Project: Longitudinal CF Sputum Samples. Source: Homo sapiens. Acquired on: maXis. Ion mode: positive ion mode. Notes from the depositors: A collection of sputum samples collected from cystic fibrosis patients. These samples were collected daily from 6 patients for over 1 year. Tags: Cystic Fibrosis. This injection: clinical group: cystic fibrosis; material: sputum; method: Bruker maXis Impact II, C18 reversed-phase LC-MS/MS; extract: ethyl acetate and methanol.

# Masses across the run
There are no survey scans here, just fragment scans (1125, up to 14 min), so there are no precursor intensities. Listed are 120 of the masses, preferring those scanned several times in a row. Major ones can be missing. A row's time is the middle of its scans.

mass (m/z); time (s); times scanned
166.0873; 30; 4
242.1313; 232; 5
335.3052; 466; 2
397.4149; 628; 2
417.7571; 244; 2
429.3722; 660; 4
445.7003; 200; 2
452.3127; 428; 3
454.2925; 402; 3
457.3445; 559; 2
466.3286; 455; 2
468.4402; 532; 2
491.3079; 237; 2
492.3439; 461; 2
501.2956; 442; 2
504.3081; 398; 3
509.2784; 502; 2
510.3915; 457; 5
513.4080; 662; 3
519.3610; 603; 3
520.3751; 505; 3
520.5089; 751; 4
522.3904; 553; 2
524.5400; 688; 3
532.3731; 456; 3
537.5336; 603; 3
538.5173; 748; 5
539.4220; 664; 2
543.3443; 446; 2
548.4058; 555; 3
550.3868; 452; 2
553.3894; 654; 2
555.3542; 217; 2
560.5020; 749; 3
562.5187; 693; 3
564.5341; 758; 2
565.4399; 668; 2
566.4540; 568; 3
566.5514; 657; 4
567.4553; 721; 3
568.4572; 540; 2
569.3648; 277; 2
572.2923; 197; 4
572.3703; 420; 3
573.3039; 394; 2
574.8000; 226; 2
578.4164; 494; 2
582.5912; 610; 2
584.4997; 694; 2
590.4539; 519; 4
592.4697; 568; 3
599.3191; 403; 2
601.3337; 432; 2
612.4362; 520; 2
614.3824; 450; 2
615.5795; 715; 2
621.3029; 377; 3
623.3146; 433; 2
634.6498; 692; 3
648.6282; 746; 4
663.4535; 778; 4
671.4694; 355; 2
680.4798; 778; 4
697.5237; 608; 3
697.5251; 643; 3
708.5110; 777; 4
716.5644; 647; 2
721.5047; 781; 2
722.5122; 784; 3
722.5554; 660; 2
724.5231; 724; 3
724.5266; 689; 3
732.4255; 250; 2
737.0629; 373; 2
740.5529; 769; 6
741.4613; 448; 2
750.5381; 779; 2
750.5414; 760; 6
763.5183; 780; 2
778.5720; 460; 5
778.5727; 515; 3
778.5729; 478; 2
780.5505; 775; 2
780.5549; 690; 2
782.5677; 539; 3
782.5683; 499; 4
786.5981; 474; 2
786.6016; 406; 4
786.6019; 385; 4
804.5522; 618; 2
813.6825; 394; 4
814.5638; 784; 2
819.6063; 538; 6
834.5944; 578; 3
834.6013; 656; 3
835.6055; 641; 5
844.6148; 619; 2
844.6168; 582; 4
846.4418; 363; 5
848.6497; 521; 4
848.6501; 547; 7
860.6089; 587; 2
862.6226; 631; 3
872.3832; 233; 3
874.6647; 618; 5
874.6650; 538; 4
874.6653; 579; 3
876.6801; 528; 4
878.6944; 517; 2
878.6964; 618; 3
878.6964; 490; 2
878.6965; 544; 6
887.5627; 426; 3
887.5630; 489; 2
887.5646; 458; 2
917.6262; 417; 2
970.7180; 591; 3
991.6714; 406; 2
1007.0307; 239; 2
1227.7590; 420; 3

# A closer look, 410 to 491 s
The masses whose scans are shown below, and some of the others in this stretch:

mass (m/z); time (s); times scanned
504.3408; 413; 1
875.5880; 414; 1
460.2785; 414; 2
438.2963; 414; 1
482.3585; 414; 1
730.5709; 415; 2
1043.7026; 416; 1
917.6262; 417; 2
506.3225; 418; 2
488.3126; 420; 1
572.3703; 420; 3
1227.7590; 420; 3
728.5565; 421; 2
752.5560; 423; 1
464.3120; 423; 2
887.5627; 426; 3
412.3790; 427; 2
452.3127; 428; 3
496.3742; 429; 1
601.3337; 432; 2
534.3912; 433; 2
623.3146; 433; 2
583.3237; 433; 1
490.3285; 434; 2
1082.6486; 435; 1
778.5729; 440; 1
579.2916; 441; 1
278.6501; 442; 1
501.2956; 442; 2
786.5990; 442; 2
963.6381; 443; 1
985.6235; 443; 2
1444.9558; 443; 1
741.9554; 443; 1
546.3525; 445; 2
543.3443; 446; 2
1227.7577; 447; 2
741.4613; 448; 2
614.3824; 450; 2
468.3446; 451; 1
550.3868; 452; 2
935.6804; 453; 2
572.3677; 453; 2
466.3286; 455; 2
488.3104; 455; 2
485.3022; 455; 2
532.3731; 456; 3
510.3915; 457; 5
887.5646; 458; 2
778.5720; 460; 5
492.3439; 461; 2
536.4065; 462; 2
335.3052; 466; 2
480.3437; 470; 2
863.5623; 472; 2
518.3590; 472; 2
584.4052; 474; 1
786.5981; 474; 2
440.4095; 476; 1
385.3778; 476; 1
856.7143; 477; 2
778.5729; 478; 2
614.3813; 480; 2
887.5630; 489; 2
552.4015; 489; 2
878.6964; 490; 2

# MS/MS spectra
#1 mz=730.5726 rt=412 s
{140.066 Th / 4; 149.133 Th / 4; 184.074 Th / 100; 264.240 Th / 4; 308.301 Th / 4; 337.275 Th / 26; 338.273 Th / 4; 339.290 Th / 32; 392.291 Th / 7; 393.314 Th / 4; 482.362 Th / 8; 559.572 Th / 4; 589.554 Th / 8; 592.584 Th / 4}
Composition C41H81NO7P+; not identified further.
Peak formulas, by exact mass:
  337.275 = C21H37O3+
  339.290 = C21H39O3+
  482.362 = C24H53NO6P+
  589.554 = C39H73O3+

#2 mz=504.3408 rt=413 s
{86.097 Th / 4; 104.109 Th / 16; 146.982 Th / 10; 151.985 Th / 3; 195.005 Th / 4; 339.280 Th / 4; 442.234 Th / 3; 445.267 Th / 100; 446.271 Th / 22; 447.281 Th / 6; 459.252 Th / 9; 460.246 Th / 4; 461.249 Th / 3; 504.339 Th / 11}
Likely formula C24H52NO6P ([M+Na]+, ion C24H52NNaO6P+).
Peak formulas, by exact mass:
  146.982 = C2H5NaO4P+
  445.267 = C21H43NaO6P+ (loss of C3H9N)
  447.281 = C21H45NaO6P+ (loss of C3H7N)
  504.339 = precursor

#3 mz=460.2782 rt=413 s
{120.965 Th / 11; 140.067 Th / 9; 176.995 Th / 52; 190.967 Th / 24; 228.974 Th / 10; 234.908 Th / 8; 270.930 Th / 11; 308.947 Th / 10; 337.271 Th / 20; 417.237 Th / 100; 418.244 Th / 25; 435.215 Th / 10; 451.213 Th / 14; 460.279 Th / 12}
Tentatively the lipid LPE O-16:1 (C21H44NO6P, [M+Na]+).
Peak formulas, by exact mass:
  140.067 = C5H11NNaO2+
  337.271 = C19H38NaO3+
  417.237 = C19H39NaO6P+ (loss of C2H5N)
  460.279 = precursor

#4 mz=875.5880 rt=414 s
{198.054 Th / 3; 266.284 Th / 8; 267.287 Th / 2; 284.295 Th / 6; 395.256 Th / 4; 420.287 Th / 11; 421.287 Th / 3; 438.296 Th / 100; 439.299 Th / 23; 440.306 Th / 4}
Elutes with scan 3, and together they fit one molecule, C21H44NO6P, as [M+Na]+ there and [2M+H]+ here. Tentatively the lipid LPE O-16:1 (C21H44NO6P, [2M+H]+). This ion alone may not settle the call.
Peak formulas, by exact mass:
  266.284 = C18H36N+
  284.295 = C18H38NO+

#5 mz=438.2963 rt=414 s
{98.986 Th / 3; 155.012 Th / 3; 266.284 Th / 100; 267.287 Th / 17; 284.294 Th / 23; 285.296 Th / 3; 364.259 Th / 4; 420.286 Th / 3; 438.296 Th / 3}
Elutes with scan 3, and together they fit one molecule, C21H44NO6P, as [M+Na]+ there and [M+H]+ here. LPE O-16:1, C21H44NO6P, [M+H]+ (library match). Double-bond position and branching are not determined.
Peak formulas, by exact mass:
  98.986 = H4O4P+
  266.284 = C18H36N+
  284.294 = C18H38NO+
  364.259 = C18H39NO4P+ (loss of C3H6O2)
  420.286 = C21H43NO5P+ (loss of H2O)
  438.296 = precursor

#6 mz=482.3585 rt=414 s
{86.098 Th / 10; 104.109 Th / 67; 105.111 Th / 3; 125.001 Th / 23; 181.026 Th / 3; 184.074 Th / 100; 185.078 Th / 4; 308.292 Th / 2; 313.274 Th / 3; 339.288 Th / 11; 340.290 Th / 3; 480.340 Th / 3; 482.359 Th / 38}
Elutes with scan 2, and the two masses fit one molecule, C24H52NO6P, as [M+Na]+ there and [M+H]+ here. [M+H]+ of LPC O-16:0, C24H52NO6P; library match, given at the level the spectrum supports.
Peak formulas, by exact mass:
  125.001 = C2H6O4P+
  482.359 = precursor

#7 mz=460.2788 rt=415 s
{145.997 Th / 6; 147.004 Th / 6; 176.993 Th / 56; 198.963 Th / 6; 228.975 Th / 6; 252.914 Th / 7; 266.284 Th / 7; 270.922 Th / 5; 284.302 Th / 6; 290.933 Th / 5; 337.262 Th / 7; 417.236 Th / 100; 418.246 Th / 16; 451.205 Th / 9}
Comes out with scan 5, and the two masses fit one molecule, C21H44NO6P, as [M+H]+ there and [M+Na]+ here. Tentatively the lipid LPE O-16:1 (C21H44NO6P, [M+Na]+).
Peak formulas, by exact mass:
  145.997 = C2H6NNaO3P+
  176.993 = C3H7NaO5P+
  266.284 = C18H36N+
  417.236 = C19H39NaO6P+ (loss of C2H5N)

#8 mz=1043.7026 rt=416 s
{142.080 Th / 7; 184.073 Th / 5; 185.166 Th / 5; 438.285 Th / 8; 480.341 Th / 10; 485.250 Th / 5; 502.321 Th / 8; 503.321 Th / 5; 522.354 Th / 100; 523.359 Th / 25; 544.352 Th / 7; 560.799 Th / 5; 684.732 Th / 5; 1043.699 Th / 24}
Composition C52H105N2O14P2+; not identified further. A better scan would help confirm this. Much of the strong signal is not assigned to this ion.

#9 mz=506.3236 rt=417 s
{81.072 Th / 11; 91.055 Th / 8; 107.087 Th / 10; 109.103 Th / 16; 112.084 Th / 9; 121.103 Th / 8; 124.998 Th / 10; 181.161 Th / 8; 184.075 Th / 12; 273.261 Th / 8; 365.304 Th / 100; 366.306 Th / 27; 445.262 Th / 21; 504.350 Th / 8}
Ion formula probably C25H49NO7P+.
Peak formulas, by exact mass:
  91.055 = C7H7+
  107.087 = C8H11+
  109.103 = C8H13+
  365.304 = C23H41O3+

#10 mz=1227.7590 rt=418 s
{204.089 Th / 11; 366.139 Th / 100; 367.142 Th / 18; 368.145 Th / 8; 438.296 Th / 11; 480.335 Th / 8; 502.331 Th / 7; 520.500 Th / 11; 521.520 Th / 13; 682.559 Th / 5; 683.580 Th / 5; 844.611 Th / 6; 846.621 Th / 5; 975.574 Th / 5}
Ion formula probably C60H111N2O23+.
Peak formulas, by exact mass:
  366.139 = C14H24NO10+
  480.335 = C27H46NO6+
  502.331 = C33H44NO3+
  844.611 = C46H86NO12+
  846.621 = C42H88NO15+
Ranked candidates for C60H110N2O23 [M+H]+:
  Gb4Cer d18:1/16:0, CCCCCCCCCCCCCC=CC(O)C(COC1OC(CO)C(OC2OC(CO)C(OC3OC(CO)C(O)C(OC4OC(CO)C(O)C(O)C4NC(C)=O)C3O)C(O)C2O)C(O)C1O)NC(=O)CCCCCCCCCCCCCCC, p=14%
  GA1 d18:1/16:0, CCCCCCCCCCCCCC=CC(O)C(COC1OC(CO)C(OC2OC(CO)C(OC3OC(CO)C(O)C(OC4OC(CO)C(O)C(O)C4O)C3NC(C)=O)C(O)C2O)C(O)C1O)NC(=O)CCCCCCCCCCCCCCC, p=9%
  GA1 d20:1/14:0, CCCCCCCCCCCCCCCC=CC(O)C(COC1OC(CO)C(OC2OC(CO)C(OC3OC(CO)C(O)C(OC4OC(CO)C(O)C(O)C4O)C3NC(C)=O)C(O)C2O)C(O)C1O)NC(=O)CCCCCCCCCCCCC, p=6%
  CCCCCCCCCCCCCC=CC(O)C(COC1OC(CO)C(OC2OC(CO)C(O)C(OC3OC(CO)C(OC4OC(CO)C(O)C(O)C4O)C(O)C3NC(C)=O)C2O)C(O)C1O)NC(=O)CCCCCCCCCCCCCCC, p=4%
  CCCCCCCCCCCCCC=CC(O)C(COC1OC(CO)C(OC2OC(CO)C(O)C(OC3OC(CO)C(O)C(OC4OC(CO)C(O)C(O)C4O)C3NC(C)=O)C2O)C(O)C1O)NC(=O)CCCCCCCCCCCCCCC, p=4%
  something else, p=63%

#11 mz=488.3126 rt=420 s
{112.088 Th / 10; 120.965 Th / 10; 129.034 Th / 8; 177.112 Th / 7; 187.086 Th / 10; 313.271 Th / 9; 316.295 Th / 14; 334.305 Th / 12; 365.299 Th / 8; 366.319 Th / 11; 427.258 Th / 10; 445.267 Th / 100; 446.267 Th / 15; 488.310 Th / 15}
Tentatively the lipid LPE O-18:1 (C23H48NO6P, [M+Na]+). A better scan would help confirm this.
Peak formulas, by exact mass:
  129.034 = C9H5O+
  313.271 = C19H37O3+
  316.295 = C20H39NNa+
  334.305 = C20H41NNaO+
  365.299 = C21H42NaO3+
  427.258 = C21H41NaO5P+ (loss of C2H7NO)
  445.267 = C21H43NaO6P+ (loss of C2H5N)
  488.310 = precursor

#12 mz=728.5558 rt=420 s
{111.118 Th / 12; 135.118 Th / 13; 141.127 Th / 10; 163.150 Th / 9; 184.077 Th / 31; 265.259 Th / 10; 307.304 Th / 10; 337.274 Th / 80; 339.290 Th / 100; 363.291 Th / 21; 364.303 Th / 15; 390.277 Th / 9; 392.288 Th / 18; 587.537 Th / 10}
Ion formula probably C41H79NO7P+.
Peak formulas, by exact mass:
  111.118 = C8H15+
  135.118 = C10H15+
  141.127 = C9H17O+
  163.150 = C12H19+
  337.274 = C21H37O3+
  339.290 = C21H39O3+
  363.291 = C23H39O3+
  392.288 = C20H43NO4P+
  587.537 = C39H71O3+

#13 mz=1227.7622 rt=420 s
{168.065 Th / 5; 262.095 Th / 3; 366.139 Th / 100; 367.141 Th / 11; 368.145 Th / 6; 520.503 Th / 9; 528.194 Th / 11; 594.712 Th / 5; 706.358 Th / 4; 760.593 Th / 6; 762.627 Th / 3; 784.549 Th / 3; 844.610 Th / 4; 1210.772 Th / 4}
Ion formula probably C60H111N2O23+.
Peak formulas, by exact mass:
  168.065 = C8H10NO3+
  366.139 = C14H24NO10+
  368.145 = C28H18N+
  760.593 = C42H82NO10+
  844.610 = C46H86NO12+
Ranked candidates for C60H110N2O23 [M+H]+:
  Gb4Cer d18:1/16:0, CCCCCCCCCCCCCC=CC(O)C(COC1OC(CO)C(OC2OC(CO)C(OC3OC(CO)C(O)C(OC4OC(CO)C(O)C(O)C4NC(C)=O)C3O)C(O)C2O)C(O)C1O)NC(=O)CCCCCCCCCCCCCCC, p=10%
  GA1 d18:1/16:0, CCCCCCCCCCCCCC=CC(O)C(COC1OC(CO)C(OC2OC(CO)C(OC3OC(CO)C(O)C(OC4OC(CO)C(O)C(O)C4O)C3NC(C)=O)C(O)C2O)C(O)C1O)NC(=O)CCCCCCCCCCCCCCC, p=8%
  GA1 d20:0/14:1, CCCCC=CCCCCCCCC(=O)NC(COC1OC(CO)C(OC2OC(CO)C(OC3OC(CO)C(O)C(OC4OC(CO)C(O)C(O)C4O)C3NC(C)=O)C(O)C2O)C(O)C1O)C(O)CCCCCCCCCCCCCCCCC, p=5%
  GA1 d18:0/32:6, CCCCCCCCCC=CCCCCC(=O)NC(COC1OC(CO)C(OC2OC(CO)C(OC3OC(CO)C(O)C(OC4OC(CO)C(O)C(O)C4O)C3NC(C)=O)C(O)C2O)C(O)C1O)C(O)CCCCCCCCCCCCCCC, p=4%
  GA1 d18:0/28:5, CCCCCCC=CCCCCCCCC(=O)NC(COC1OC(CO)C(OC2OC(CO)C(OC3OC(CO)C(O)C(OC4OC(CO)C(O)C(O)C4O)C3NC(C)=O)C(O)C2O)C(O)C1O)C(O)CCCCCCCCCCCCCCC, p=4%
  something else, p=69%

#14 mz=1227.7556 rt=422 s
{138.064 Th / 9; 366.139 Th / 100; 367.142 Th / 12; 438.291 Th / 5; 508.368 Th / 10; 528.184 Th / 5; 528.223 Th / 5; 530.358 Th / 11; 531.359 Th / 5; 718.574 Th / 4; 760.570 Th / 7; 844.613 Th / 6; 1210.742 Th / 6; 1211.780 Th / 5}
Ion formula probably C60H111N2O23+.
Peak formulas, by exact mass:
  366.139 = C14H24NO10+
  508.368 = C29H50NO6+
  760.570 = C45H78NO8+
  844.613 = C46H86NO12+
  1210.742 = C60H108NO23+ (loss of NH3)
Ranked candidates for C60H110N2O23 [M+H]+:
  Gb4Cer d18:1/16:0, CCCCCCCCCCCCCC=CC(O)C(COC1OC(CO)C(OC2OC(CO)C(OC3OC(CO)C(O)C(OC4OC(CO)C(O)C(O)C4NC(C)=O)C3O)C(O)C2O)C(O)C1O)NC(=O)CCCCCCCCCCCCCCC, p=14%
  GA1 d18:1/16:0, CCCCCCCCCCCCCC=CC(O)C(COC1OC(CO)C(OC2OC(CO)C(OC3OC(CO)C(O)C(OC4OC(CO)C(O)C(O)C4O)C3NC(C)=O)C(O)C2O)C(O)C1O)NC(=O)CCCCCCCCCCCCCCC, p=10%
  GA1 d18:0/32:6, CCCCCCCCCC=CCCCCC(=O)NC(COC1OC(CO)C(OC2OC(CO)C(OC3OC(CO)C(O)C(OC4OC(CO)C(O)C(O)C4O)C3NC(C)=O)C(O)C2O)C(O)C1O)C(O)CCCCCCCCCCCCCCC, p=7%
  GA1 d20:0/14:1, CCCCC=CCCCCCCCC(=O)NC(COC1OC(CO)C(OC2OC(CO)C(OC3OC(CO)C(O)C(OC4OC(CO)C(O)C(O)C4O)C3NC(C)=O)C(O)C2O)C(O)C1O)C(O)CCCCCCCCCCCCCCCCC, p=7%
  GA1 d18:0/28:5, CCCCCCC=CCCCCCCCC(=O)NC(COC1OC(CO)C(OC2OC(CO)C(OC3OC(CO)C(O)C(OC4OC(CO)C(O)C(O)C4O)C3NC(C)=O)C(O)C2O)C(O)C1O)C(O)CCCCCCCCCCCCCCC, p=5%
  something else, p=57%

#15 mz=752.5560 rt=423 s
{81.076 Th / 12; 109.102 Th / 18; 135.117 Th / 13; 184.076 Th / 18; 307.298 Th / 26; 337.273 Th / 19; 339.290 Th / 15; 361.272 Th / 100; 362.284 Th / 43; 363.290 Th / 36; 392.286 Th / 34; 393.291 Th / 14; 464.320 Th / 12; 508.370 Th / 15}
Ion formula probably C43H79NO7P+.
Peak formulas, by exact mass:
  109.102 = C8H13+
  135.117 = C10H15+
  307.298 = C21H39O+
  337.273 = C21H37O3+
  339.290 = C21H39O3+
  361.272 = C23H37O3+
  363.290 = C23H39O3+

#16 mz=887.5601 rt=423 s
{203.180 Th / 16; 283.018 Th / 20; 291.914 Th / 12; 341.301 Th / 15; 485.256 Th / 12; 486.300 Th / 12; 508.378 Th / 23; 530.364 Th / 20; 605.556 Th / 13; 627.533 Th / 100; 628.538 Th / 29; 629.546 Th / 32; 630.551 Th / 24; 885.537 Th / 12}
Likely the lipid PI 38:4 (C47H83O13P, [M+H]+).
Peak formulas, by exact mass:
  203.180 = C15H23+
  605.556 = C39H73O4+

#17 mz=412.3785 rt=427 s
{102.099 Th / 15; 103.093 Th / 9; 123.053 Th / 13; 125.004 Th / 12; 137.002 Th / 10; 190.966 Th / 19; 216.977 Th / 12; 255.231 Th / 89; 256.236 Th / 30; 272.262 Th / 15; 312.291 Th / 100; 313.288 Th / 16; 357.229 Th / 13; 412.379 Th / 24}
Ion formula probably C25H50NO3+.
Peak formulas, by exact mass:
  255.231 = C16H31O2+
  312.291 = C19H38NO2+
  313.288 = C23H37+
  412.379 = precursor

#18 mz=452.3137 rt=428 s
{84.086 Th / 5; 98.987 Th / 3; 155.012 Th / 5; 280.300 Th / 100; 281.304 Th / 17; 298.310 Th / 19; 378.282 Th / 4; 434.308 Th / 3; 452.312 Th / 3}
Tentatively the lipid LPE O-17:1 (C22H46NO6P, [M+H]+). A better scan would help confirm this.
Peak formulas, by exact mass:
  280.300 = C19H38N+
  298.310 = C19H40NO+
  452.312 = precursor

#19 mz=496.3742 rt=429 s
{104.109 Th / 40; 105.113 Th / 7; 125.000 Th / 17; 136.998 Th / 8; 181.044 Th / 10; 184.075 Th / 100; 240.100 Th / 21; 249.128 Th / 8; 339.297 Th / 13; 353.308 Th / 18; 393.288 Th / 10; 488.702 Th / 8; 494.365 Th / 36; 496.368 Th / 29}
Likely formula C25H54NO6P ([M+H]+, ion C25H55NO6P+).
Peak formulas, by exact mass:
  125.000 = C2H6O4P+
  136.998 = C3H6O4P+
  353.308 = C22H41O3+

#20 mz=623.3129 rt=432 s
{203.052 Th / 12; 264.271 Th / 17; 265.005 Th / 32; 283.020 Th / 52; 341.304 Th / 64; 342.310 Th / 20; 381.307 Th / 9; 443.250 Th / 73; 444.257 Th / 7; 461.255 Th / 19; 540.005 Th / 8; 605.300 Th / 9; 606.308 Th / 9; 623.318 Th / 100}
Composition C27H53NaO12P+; not identified further.
Peak formulas, by exact mass:
  203.052 = C6H12NaO6+
  341.304 = C21H41O3+
  605.300 = C27H51NaO11P+ (loss of H2O)
  623.318 = precursor

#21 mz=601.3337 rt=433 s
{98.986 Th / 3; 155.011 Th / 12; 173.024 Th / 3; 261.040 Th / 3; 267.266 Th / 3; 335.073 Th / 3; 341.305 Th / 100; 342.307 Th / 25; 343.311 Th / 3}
Likely the lipid LPI 18:0 (C27H53O12P, [M+H]+).
Peak formulas, by exact mass:
  341.305 = C21H41O3+

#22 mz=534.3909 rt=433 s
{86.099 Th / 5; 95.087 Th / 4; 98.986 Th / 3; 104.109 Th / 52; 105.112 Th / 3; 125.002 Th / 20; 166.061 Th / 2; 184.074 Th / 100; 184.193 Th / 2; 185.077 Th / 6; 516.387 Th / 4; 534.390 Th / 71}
Likely formula C28H56NO6P ([M+H]+, ion C28H57NO6P+). Class: Glycerophospholipids.

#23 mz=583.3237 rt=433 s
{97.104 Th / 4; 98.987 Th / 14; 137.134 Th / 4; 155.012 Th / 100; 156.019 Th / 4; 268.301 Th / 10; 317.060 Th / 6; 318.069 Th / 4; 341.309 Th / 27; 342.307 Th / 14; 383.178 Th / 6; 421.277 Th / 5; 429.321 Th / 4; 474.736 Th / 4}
Likely the lipid LPI 18:0 (C27H53O12P, [M+H-H2O]+).
Peak formulas, by exact mass:
  341.309 = C21H41O3+
  421.277 = C21H41O8+
  429.321 = C24H45O6+

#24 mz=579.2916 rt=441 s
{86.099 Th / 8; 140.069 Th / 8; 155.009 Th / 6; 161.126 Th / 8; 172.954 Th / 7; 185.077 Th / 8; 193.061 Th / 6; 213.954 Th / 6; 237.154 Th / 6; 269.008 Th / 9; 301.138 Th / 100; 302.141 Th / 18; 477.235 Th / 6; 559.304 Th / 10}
Ion formula probably C32H44NaO8+. A better scan would help confirm this.
Peak formulas, by exact mass:
  185.077 = C7H14NaO4+
  193.061 = C12H10NaO+
  301.138 = C16H22NaO4+

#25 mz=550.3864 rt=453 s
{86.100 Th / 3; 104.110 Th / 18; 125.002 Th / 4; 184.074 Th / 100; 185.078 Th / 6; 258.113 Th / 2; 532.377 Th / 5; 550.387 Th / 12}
Composition C28H57NO7P+; not identified further. Class: Glycerophospholipids.
Peak formulas, by exact mass:
  532.377 = C28H55NO6P+ (loss of H2O)
  550.387 = precursor

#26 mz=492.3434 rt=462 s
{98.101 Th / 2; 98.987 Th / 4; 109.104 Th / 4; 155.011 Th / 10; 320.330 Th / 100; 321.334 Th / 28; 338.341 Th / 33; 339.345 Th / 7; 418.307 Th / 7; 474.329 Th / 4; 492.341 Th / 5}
Composition C25H51NO6P+; not identified further. Class: Glycerophospholipids.
Peak formulas, by exact mass:
  320.330 = C22H42N+
  338.341 = C22H44NO+
  418.307 = C22H45NO4P+ (loss of C3H6O2)
  492.341 = precursor

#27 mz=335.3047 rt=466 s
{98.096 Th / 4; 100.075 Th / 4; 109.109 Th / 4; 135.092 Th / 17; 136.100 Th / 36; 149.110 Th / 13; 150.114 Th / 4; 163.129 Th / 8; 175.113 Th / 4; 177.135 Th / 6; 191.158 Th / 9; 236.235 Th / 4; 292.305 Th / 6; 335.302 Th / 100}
Fragments with one fitting formula: 98.096 C6H12N+. Formula: undetermined. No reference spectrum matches.

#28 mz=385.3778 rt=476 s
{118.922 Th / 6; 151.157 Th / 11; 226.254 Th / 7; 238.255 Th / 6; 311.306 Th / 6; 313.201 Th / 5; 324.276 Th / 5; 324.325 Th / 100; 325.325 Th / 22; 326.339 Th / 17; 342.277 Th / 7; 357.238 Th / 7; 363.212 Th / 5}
Composition C23H49N2O2+; not identified further.
Peak formulas, by exact mass:
  226.254 = C15H32N+
  238.255 = C16H32N+
  311.306 = C19H39N2O+ (loss of C4H10O)
  324.325 = C21H42NO+ (loss of C2H7NO)
  325.325 = C20H41N2O+ (loss of C3H8O)
  326.339 = C21H44NO+ (loss of C2H5NO)

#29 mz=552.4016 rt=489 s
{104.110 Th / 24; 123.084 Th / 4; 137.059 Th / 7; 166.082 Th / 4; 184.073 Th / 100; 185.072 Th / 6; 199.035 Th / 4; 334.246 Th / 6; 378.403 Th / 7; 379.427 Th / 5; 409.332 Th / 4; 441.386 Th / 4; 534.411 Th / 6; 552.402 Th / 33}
Likely formula C28H58NO7P ([M+H]+, ion C28H59NO7P+). Class: Glycerophospholipids.
Peak formulas, by exact mass:
  137.059 = C8H9O2+
  199.035 = C5H12O6P+
  379.427 = C27H55+
  409.332 = C25H45O4+
  552.402 = precursor

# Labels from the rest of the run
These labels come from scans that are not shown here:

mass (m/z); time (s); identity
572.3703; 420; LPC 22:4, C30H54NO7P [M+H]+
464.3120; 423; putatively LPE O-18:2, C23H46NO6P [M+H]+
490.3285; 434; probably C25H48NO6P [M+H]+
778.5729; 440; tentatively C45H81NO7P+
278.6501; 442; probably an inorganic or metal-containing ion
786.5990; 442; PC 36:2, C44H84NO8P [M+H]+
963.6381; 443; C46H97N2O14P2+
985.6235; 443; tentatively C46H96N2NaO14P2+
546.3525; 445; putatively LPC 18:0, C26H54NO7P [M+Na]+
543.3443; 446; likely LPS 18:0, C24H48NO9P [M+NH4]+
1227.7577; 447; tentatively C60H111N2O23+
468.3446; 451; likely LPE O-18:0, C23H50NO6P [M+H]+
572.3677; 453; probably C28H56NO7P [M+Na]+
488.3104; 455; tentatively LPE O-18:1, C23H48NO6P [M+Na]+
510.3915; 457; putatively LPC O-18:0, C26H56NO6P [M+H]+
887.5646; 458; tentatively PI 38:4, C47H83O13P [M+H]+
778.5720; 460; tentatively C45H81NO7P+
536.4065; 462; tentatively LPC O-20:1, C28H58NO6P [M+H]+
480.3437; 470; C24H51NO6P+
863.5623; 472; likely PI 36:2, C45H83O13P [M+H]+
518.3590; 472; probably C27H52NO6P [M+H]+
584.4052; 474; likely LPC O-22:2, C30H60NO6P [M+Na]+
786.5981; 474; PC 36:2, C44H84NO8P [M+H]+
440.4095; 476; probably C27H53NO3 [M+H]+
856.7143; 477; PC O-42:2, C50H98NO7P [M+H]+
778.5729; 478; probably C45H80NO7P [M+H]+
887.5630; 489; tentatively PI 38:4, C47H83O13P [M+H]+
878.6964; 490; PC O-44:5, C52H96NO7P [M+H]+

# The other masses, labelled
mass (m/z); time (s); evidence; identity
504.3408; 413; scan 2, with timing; probably [M+Na]+ of the molecule that gives 482.3585 (putatively LPC O-16:0)
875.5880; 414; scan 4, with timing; probably [2M+H]+ of the molecule that gives 438.2963 (putatively LPE O-16:1)
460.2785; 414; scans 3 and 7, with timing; probably [M+Na]+ of the molecule that gives 438.2963 (putatively LPE O-16:1)
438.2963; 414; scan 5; putatively LPE O-16:1, C21H44NO6P [M+H]+
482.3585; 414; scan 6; putatively LPC O-16:0, C24H52NO6P [M+H]+
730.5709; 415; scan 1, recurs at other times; C41H81NO7P+ (perhaps background, or a peak's tail)
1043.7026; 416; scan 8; probably C52H105N2O14P2+ (the spectrum may be mixed)
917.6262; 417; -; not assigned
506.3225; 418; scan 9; tentatively C25H49NO7P+
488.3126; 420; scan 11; tentatively LPE O-18:1, C23H48NO6P [M+Na]+
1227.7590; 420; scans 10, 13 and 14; tentatively C60H111N2O23+
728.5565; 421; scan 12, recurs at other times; tentatively C41H79NO7P+ (perhaps background, or a peak's tail)
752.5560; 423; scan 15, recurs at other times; tentatively C43H79NO7P+ (perhaps background, or a peak's tail)
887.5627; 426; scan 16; likely PI 38:4, C47H83O13P [M+H]+
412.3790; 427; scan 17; tentatively C25H50NO3+
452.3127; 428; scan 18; tentatively LPE O-17:1, C22H46NO6P [M+H]+
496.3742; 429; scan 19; probably C25H54NO6P [M+H]+
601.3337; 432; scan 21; likely LPI 18:0, C27H53O12P [M+H]+
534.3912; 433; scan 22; probably C28H56NO6P [M+H]+
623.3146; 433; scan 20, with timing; probably [M+Na]+ of the molecule that gives 601.3337 (likely LPI 18:0)
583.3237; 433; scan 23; likely LPI 18:0, C27H53O12P [M+H-H2O]+
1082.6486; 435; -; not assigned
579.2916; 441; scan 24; tentatively C32H44NaO8+
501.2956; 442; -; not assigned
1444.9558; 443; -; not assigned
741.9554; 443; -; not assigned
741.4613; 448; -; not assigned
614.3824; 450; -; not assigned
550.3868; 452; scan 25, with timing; probably [M+H]+ of the molecule that gives 572.3677 (C28H56NO7P)
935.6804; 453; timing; probably [2M+H]+ of the molecule that gives 468.3446 (likely LPE O-18:0)
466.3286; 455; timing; probably [M+H]+ of the molecule that gives 488.3104 (tentatively LPE O-18:1)
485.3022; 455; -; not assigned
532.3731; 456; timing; probably [M+Na]+ of the molecule that gives 510.3915 (putatively LPC O-18:0)
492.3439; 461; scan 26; C25H51NO6P+
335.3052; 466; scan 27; not assigned
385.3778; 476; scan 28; C23H49N2O2+
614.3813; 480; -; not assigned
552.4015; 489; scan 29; probably C28H58NO7P [M+H]+

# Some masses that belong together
- At 414 s, 3 masses probably come from one molecule, putatively LPE O-16:1 (C21H44NO6P): 438.2963 [M+H]+, 460.2785 [M+Na]+ and 875.5880 [2M+H]+.
- At 414 s, 2 masses probably come from one molecule, putatively LPC O-16:0 (C24H52NO6P): 482.3585 [M+H]+ and 504.3408 [M+Na]+.
- At 432 s, 2 masses probably come from one molecule, likely LPI 18:0 (C27H53O12P): 601.3337 [M+H]+ and 623.3146 [M+Na]+.
- At 451 s, 2 masses probably come from one molecule, likely LPE O-18:0 (C23H50NO6P): 468.3446 [M+H]+ and 935.6804 [2M+H]+.
- At 453 s, 2 masses probably come from one molecule, C28H56NO7P: 572.3677 [M+Na]+ and 550.3868 [M+H]+.
- At 455 s, 2 masses probably come from one molecule, tentatively LPE O-18:1 (C23H48NO6P): 488.3104 [M+Na]+ and 466.3286 [M+H]+.
- At 457 s, 2 masses probably come from one molecule, putatively LPC O-18:0 (C26H56NO6P): 510.3915 [M+H]+ and 532.3731 [M+Na]+.